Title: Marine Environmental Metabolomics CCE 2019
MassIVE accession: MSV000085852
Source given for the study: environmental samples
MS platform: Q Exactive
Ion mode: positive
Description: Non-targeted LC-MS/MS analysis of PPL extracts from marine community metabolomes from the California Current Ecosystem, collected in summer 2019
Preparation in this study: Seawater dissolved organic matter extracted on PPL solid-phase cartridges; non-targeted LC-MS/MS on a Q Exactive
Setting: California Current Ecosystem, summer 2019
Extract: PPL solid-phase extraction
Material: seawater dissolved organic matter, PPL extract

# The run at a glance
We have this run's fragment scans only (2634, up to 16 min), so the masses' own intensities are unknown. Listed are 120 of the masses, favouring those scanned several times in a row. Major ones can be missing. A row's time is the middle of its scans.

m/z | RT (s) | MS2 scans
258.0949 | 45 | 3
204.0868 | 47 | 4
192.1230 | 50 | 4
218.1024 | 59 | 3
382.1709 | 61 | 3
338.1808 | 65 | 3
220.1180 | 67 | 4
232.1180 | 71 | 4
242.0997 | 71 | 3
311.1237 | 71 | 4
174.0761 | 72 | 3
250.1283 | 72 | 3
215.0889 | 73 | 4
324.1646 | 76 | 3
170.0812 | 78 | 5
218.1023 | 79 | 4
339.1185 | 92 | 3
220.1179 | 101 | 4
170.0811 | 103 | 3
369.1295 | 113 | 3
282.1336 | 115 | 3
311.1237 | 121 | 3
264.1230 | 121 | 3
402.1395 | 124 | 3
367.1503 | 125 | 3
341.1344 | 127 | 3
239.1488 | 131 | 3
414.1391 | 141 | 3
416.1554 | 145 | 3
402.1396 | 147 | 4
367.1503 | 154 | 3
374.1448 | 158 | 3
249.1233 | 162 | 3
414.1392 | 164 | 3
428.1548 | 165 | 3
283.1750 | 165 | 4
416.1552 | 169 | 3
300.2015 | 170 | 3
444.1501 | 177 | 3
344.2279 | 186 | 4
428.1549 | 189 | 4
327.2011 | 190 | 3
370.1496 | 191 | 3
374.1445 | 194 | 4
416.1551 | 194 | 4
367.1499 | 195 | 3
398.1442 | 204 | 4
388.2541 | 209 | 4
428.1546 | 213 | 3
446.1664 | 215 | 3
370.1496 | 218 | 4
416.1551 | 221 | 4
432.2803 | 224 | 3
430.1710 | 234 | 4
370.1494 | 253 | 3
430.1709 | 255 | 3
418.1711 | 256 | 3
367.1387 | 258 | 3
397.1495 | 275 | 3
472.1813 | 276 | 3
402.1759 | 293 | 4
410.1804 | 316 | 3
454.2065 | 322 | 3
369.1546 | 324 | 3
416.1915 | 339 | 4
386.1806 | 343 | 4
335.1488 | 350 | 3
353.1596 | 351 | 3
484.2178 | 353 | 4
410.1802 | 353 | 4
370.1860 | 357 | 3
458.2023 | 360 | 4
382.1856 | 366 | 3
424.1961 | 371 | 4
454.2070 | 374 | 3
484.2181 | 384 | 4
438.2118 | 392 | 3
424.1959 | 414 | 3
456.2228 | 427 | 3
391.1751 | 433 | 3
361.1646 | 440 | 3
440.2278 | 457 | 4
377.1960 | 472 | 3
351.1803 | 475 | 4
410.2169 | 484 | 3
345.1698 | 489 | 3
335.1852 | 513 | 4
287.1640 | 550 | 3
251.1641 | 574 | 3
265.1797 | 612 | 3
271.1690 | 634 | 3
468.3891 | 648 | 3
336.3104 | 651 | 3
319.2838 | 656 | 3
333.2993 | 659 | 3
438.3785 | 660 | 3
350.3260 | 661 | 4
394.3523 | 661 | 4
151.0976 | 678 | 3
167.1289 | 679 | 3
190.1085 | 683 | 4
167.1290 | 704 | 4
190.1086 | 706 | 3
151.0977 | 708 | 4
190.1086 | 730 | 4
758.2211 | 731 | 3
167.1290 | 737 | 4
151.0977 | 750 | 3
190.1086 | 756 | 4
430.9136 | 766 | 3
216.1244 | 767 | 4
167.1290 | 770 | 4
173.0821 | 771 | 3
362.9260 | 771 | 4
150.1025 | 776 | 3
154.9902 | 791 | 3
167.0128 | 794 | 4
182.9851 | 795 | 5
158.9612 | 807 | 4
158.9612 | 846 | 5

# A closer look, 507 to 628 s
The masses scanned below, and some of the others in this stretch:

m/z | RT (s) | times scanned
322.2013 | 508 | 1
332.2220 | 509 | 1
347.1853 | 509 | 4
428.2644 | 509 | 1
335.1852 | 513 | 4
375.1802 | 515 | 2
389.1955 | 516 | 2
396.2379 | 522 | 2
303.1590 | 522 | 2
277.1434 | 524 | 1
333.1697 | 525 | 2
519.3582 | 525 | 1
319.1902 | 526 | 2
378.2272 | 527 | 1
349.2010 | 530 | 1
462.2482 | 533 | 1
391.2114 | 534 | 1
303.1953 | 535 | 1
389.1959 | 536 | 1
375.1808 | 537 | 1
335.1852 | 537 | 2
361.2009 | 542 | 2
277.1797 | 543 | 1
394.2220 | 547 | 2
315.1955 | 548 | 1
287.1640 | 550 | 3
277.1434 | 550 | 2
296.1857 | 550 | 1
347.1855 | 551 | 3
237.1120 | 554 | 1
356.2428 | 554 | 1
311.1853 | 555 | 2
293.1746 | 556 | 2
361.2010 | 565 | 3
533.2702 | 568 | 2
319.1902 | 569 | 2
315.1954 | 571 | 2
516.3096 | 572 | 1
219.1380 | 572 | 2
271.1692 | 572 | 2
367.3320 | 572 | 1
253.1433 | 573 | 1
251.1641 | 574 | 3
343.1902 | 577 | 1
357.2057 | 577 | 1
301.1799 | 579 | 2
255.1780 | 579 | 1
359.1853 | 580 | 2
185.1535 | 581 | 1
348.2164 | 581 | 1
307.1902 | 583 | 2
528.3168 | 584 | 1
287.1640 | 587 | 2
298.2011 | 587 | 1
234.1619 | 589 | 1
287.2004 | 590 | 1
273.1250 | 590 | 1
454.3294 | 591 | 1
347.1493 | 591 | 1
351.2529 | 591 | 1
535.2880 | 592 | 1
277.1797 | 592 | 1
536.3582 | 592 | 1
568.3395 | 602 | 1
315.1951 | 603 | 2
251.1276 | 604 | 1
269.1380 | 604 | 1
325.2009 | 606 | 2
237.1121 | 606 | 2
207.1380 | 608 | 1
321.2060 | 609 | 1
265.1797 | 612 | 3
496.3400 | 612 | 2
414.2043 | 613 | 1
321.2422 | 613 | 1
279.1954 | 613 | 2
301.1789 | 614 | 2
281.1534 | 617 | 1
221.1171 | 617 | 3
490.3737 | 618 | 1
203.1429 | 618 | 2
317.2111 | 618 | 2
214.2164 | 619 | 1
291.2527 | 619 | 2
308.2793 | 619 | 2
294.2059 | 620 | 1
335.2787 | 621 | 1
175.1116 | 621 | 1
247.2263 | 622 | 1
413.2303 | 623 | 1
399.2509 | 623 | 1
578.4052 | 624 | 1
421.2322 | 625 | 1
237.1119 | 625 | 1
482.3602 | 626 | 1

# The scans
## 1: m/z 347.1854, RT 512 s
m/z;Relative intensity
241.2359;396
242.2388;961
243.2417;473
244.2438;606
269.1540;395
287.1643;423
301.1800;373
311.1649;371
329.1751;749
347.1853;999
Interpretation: Precursor loses H2O to 329.1751, 2 H2O to 311.1649, CH2O2 to 301.1800, C2H4O2 to 287.1643. The ion is C20H27O5+. This scan alone may not settle the call.

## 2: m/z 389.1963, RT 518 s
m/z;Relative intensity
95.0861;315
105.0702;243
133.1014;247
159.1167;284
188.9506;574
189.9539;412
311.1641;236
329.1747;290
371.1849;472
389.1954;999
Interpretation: Likely formula C22H28O6 ([M+H]+, ion C22H29O6+).

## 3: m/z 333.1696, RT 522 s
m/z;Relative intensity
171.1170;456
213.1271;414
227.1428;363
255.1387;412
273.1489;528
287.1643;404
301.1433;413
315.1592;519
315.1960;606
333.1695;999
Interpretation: Precursor loses H2O to 315.1592, CH4O to 301.1433, C2H4O2 to 273.1489, C6H10O5 to 171.1170. The ion is C19H25O5+.

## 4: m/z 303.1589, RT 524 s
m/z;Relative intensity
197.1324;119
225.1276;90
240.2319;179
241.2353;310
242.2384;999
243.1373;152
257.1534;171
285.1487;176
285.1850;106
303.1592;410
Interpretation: Precursor loses H2O to 285.1487, CH2O2 to 257.1534. The ion is C18H23O4+. Some main peaks are unassigned, so the spectrum may be mixed.

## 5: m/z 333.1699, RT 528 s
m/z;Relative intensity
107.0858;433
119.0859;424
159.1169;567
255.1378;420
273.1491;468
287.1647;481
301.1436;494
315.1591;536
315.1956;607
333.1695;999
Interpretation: Precursor loses H2O to 315.1591, CH4O to 301.1436, CH2O2 to 287.1647, C2H4O2 to 273.1491. The ion is C19H25O5+.

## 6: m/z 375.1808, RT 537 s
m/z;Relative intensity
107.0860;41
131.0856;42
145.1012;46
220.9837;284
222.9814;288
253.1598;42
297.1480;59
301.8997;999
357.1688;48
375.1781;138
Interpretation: Tentative composition C21H27O6+. Some main peaks are unassigned, so the spectrum may be mixed.

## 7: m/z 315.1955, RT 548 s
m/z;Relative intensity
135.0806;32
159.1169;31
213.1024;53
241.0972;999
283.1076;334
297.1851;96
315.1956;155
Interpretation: The ion is C20H27O3+. Some main peaks are unassigned, so the spectrum may be mixed.

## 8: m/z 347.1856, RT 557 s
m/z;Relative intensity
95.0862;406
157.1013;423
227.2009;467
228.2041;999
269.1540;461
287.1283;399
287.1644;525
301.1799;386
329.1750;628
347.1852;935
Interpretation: Precursor loses H2O to 329.1750, CH2O2 to 301.1799, C2H4O2 to 287.1644. The ion is C20H27O5+.

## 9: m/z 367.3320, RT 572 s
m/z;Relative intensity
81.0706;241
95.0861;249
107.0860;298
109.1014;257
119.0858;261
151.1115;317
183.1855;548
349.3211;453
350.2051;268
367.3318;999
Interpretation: Likely 1,13-diazacyclotetracosane-2,14-dione, O=C1CCCCCCCCCCNC(=O)CCCCCCCCCCN1 (C22H42N2O2, [M+H]+). This scan alone may not settle the call.
Possible structures for C22H42N2O2 [M+H]+ (probability): 1,13-diazacyclotetracosane-2,14-dione, O=C1CCCCCCCCCCNC(=O)CCCCCCCCCCN1 71% | other 29%

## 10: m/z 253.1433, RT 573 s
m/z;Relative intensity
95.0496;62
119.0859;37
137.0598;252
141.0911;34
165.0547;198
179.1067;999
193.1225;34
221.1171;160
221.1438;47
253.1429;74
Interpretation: Precursor loses CH4O to 221.1171. Likely formula C14H20O4 ([M+H]+, ion C14H21O4+).

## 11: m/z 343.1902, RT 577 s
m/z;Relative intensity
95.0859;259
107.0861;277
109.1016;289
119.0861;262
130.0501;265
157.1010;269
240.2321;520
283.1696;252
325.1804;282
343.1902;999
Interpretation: Precursor loses H2O to 325.1804, C2H4O2 to 283.1696. The ion is C21H27O4+.

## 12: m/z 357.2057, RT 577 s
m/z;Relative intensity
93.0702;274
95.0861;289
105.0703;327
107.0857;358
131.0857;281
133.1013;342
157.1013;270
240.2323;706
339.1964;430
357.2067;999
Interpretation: Precursor loses H2O to 339.1964. The ion is C22H29O4+.

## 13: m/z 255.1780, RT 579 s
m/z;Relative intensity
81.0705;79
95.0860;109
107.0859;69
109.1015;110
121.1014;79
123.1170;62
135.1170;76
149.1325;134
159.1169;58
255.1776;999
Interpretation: By mass alone: 149.1325 C11H17+, 121.1014 C9H13+, 109.1015 C8H13+, 95.0860 C7H11+, 81.0705 C6H9+. Candidate ion formulas, none certain: C15H27OS+ 0.39. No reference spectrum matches.

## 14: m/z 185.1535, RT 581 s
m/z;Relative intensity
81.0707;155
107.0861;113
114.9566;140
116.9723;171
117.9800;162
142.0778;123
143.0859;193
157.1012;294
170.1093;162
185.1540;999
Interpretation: Likely formula C11H20O2 ([M+H]+, ion C11H21O2+).

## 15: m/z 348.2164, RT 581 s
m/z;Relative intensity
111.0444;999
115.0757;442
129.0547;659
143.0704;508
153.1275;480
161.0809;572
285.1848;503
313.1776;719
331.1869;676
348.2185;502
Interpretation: Likely formula C20H26O4 ([M+NH4]+, ion C20H30NO4+).

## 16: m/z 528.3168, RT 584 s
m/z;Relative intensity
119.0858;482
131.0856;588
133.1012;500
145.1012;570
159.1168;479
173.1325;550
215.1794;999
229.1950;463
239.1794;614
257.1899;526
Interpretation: Tentative composition C27H46NO9+.

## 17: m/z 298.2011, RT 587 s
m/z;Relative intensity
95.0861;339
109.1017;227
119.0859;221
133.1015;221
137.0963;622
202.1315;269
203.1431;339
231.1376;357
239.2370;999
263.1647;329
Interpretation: Precursor loses H2O + NH3 to 263.1647. Likely formula C16H24O4 ([M+NH4]+, ion C16H28NO4+).

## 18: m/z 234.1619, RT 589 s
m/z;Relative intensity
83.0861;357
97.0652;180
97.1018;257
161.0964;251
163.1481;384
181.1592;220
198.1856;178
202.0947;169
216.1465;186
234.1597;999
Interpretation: Tentative composition C13H20N3O+.

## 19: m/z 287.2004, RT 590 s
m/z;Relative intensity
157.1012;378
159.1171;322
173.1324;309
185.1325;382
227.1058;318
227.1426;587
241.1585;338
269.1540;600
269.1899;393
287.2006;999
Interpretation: Precursor loses H2O to 269.1899, C2H6O to 241.1585. The ion is C19H27O2+.

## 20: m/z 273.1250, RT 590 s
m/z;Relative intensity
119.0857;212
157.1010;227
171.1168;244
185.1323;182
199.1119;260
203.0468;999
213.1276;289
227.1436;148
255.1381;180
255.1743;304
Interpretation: By mass alone: 171.1168 C13H15+, 119.0857 C9H11+. Formula: undetermined. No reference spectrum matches.

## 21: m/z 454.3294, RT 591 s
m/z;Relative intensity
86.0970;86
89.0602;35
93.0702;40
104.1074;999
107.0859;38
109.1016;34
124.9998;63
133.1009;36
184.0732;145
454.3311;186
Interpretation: Probably LPC O-14:0, C22H48NO6P, as [M+H]+.

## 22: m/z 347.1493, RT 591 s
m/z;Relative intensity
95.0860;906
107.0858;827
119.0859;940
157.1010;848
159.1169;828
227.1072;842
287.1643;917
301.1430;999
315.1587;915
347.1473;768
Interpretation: Likely formula C19H22O6 ([M+H]+, ion C19H23O6+).

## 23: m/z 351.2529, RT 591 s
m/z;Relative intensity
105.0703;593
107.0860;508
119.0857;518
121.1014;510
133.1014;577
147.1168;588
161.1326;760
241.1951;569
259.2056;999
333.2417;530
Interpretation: Tentatively the lipid MG 18:4 (C21H34O4, [M+H]+).

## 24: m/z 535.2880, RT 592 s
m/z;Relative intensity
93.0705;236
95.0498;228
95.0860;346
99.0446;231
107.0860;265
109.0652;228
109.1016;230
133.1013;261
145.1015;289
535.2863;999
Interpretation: Likely formula C27H44O9 ([M+Na]+, ion C27H44NaO9+). Another ion of the same compound would help confirm this.

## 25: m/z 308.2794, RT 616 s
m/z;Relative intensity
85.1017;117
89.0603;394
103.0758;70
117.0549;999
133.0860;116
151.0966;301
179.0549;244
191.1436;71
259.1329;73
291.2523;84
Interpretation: [M+NH4]+ of C16H34O4; a weak lead is 2-[2-(2-decoxyethoxy)ethoxy]ethanol, CCCCCCCCCCOCCOCCOCCO or something close to it. Class: Organooxygen compounds.
Possible structures for C16H34O4 [M+NH4]+ (probability): 2-[2-(2-decoxyethoxy)ethoxy]ethanol, CCCCCCCCCCOCCOCCOCCO 16% | other 84%

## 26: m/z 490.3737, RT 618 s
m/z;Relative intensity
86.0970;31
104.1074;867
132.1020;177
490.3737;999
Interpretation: [M+H]+ of C26H51NO7; probably LDGCC 16:0, CCCCCCCCCCCCCCCC(=O)OCC(O)COC(OCC[N+](C)(C)C)C(=O)[O-] or a near isomer.

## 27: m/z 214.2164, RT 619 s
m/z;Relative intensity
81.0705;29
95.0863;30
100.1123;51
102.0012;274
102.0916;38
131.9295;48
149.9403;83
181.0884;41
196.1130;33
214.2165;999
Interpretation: Tentative composition C13H28NO+.

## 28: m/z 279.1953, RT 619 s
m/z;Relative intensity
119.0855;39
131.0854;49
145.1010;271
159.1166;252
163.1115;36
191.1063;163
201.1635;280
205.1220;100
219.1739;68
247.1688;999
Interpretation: Precursor loses CH4O to 247.1688. The ion is C17H27O3+.

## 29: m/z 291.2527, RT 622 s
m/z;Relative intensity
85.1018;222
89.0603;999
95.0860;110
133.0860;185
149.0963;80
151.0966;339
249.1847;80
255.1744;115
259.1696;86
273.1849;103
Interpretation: Elutes with scan 25, and together they fit one molecule, C16H34O4, as [M+NH4]+ there and [M+H]+ here. The ion is then C16H35O4+.
Possible structures for C16H34O4 [M+H]+ (probability): 2-[2-(2-decoxyethoxy)ethoxy]ethanol, CCCCCCCCCCOCCOCCOCCO 21% | other 79%

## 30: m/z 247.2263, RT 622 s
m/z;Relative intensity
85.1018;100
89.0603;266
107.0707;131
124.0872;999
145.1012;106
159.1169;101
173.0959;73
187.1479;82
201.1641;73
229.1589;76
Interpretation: Likely formula C14H30O3 ([M+H]+, ion C14H31O3+).

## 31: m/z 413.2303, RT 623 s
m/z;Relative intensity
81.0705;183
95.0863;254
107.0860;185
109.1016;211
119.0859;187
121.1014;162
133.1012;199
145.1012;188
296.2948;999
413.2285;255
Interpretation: By mass alone: 119.0859 C9H11+, 109.1016 C8H13+, 107.0860 C8H11+, 95.0863 C7H11+, 81.0705 C6H9+. Formula: undetermined. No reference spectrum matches.

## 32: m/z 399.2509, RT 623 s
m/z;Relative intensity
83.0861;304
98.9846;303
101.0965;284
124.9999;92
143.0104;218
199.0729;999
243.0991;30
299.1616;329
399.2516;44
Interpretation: Putatively Tri(butoxyethyl)phosphate (C18H39O7P, [M+H]+): CCCCOCCOP(=O)(OCCOCCCC)OCCOCCCC. Compound class: Organic phosphoric acids and derivatives.

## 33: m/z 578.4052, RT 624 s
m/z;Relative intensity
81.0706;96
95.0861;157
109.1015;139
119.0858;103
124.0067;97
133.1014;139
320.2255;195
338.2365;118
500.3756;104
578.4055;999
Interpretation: The ion is C33H56NO7+.

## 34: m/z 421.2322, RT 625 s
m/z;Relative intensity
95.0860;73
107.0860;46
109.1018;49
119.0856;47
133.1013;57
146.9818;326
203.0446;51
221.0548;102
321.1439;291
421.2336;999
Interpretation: Elutes with scan 32, and together they fit one molecule, C18H39O7P, as [M+H]+ there and [M+Na]+ here. Likely Tri(butoxyethyl)phosphate, CCCCOCCOP(=O)(OCCOCCCC)OCCOCCCC (C18H39O7P, [M+Na]+). Class: Organic phosphoric acids and derivatives.
Possible structures for C18H39O7P [M+Na]+ (probability): Tri(butoxyethyl)phosphate, CCCCOCCOP(=O)(OCCOCCCC)OCCOCCCC 83% | tris[2-(2-methylpropoxy)ethyl] phosphate, CC(C)COCCOP(=O)(OCCOCC(C)C)OCCOCC(C)C 7% | other 10%

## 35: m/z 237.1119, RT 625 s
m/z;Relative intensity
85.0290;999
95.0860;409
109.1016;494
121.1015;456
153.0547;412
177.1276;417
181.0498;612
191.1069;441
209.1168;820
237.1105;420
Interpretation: Precursor loses CO to 209.1168, CH2O2 to 191.1069, C4H8 to 181.0498. Likely formula C13H16O4 ([M+H]+, ion C13H17O4+).

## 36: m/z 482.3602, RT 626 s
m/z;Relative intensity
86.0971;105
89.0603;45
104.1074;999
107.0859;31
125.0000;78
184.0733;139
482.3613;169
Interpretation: Probably LPC O-16:0, C24H52NO6P, as [M+H]+.

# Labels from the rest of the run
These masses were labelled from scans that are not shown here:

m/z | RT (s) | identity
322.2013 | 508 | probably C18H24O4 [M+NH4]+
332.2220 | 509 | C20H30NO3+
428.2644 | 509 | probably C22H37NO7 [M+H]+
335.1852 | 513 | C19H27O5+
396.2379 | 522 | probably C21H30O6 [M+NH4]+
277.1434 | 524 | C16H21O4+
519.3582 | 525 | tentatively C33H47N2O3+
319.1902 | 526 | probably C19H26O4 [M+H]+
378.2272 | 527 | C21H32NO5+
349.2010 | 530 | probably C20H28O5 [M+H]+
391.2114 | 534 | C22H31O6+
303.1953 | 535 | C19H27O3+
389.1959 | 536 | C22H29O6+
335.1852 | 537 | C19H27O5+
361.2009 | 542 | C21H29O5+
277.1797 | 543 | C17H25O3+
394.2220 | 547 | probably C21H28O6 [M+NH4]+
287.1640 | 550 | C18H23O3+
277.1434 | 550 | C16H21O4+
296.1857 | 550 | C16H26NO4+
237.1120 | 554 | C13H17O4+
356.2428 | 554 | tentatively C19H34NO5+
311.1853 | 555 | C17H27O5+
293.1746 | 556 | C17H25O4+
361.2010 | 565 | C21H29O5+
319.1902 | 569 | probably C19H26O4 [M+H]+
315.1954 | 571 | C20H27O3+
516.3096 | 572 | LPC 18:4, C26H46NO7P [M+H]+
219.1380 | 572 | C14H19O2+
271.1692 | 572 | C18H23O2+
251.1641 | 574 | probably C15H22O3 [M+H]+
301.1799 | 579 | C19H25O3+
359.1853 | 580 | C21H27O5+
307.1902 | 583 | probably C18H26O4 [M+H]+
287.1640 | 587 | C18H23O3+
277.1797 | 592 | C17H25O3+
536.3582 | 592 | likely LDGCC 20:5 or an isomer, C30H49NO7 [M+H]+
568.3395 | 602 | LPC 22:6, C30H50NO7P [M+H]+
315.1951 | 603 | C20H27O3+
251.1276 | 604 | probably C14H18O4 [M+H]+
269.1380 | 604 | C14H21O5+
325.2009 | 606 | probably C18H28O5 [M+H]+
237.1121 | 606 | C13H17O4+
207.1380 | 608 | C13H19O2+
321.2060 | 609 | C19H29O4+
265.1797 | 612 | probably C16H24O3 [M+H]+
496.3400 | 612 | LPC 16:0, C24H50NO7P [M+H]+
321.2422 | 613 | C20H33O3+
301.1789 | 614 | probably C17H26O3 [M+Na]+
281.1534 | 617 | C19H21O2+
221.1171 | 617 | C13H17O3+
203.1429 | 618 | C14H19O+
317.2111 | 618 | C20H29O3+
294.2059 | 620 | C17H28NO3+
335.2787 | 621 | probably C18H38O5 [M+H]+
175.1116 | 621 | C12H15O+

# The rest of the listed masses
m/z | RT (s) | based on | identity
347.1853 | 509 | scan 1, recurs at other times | probably C20H27O5+ (perhaps background, or a peak's tail)
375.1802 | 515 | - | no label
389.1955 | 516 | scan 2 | probably C22H28O6 [M+H]+
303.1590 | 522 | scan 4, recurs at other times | probably C18H23O4+ (the spectrum may be mixed) (perhaps background, or a peak's tail)
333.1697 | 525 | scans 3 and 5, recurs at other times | C19H25O5+ (perhaps background, or a peak's tail)
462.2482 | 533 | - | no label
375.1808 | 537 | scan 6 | tentatively C21H27O6+ (the spectrum may be mixed)
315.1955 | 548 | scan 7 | probably C20H27O3+ (the spectrum may be mixed)
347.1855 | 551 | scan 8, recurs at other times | C20H27O5+ (perhaps background, or a peak's tail)
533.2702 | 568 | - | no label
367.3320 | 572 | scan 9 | likely 1,13-diazacyclotetracosane-2,14-dione, C22H42N2O2 [M+H]+, usually a lab contaminant
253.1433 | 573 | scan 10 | probably C14H20O4 [M+H]+
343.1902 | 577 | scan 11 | C21H27O4+
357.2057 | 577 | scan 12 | C22H29O4+
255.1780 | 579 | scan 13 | no label
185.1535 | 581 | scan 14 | probably C11H20O2 [M+H]+
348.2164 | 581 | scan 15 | probably C20H26O4 [M+NH4]+
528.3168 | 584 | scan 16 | tentatively C27H46NO9+
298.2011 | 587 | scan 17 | probably C16H24O4 [M+NH4]+
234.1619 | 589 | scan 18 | tentatively C13H20N3O+
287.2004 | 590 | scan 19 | C19H27O2+
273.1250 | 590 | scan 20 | no label
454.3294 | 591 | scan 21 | likely LPC O-14:0, C22H48NO6P [M+H]+
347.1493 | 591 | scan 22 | probably C19H22O6 [M+H]+
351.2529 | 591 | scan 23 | tentatively MG 18:4, C21H34O4 [M+H]+
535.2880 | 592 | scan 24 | probably C27H44O9 [M+Na]+
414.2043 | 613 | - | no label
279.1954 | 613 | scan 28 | probably C17H27O3+
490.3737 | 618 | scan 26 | likely LDGCC 16:0 or an isomer, C26H51NO7 [M+H]+
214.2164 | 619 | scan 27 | tentatively C13H28NO+
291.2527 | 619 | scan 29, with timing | probably [M+H]+ of the molecule that gives 308.2793 (tentatively 2-[2-(2-decoxyethoxy)ethoxy]ethanol or an isomer), usually a lab contaminant
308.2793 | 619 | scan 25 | tentatively 2-[2-(2-decoxyethoxy)ethoxy]ethanol or an isomer, C16H34O4 [M+NH4]+, usually a lab contaminant
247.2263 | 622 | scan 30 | probably C14H30O3 [M+H]+
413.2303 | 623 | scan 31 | no label
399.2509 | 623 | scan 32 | putatively Tri(butoxyethyl)phosphate, C18H39O7P [M+H]+, usually a lab contaminant
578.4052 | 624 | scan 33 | C33H56NO7+
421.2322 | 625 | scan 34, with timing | probably [M+Na]+ of the molecule that gives 399.2509 (putatively Tri(butoxyethyl)phosphate), usually a lab contaminant
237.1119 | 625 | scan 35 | probably C13H16O4 [M+H]+
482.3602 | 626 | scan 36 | likely LPC O-16:0, C24H52NO6P [M+H]+

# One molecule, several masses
- At 619 s, 2 masses probably come from one molecule, tentatively 2-[2-(2-decoxyethoxy)ethoxy]ethanol or an isomer (C16H34O4), usually a lab contaminant: 308.2793 [M+NH4]+ and 291.2527 [M+H]+.
- At 623 s, 2 masses probably come from one molecule, putatively Tri(butoxyethyl)phosphate (C18H39O7P), usually a lab contaminant: 399.2509 [M+H]+ and 421.2322 [M+Na]+.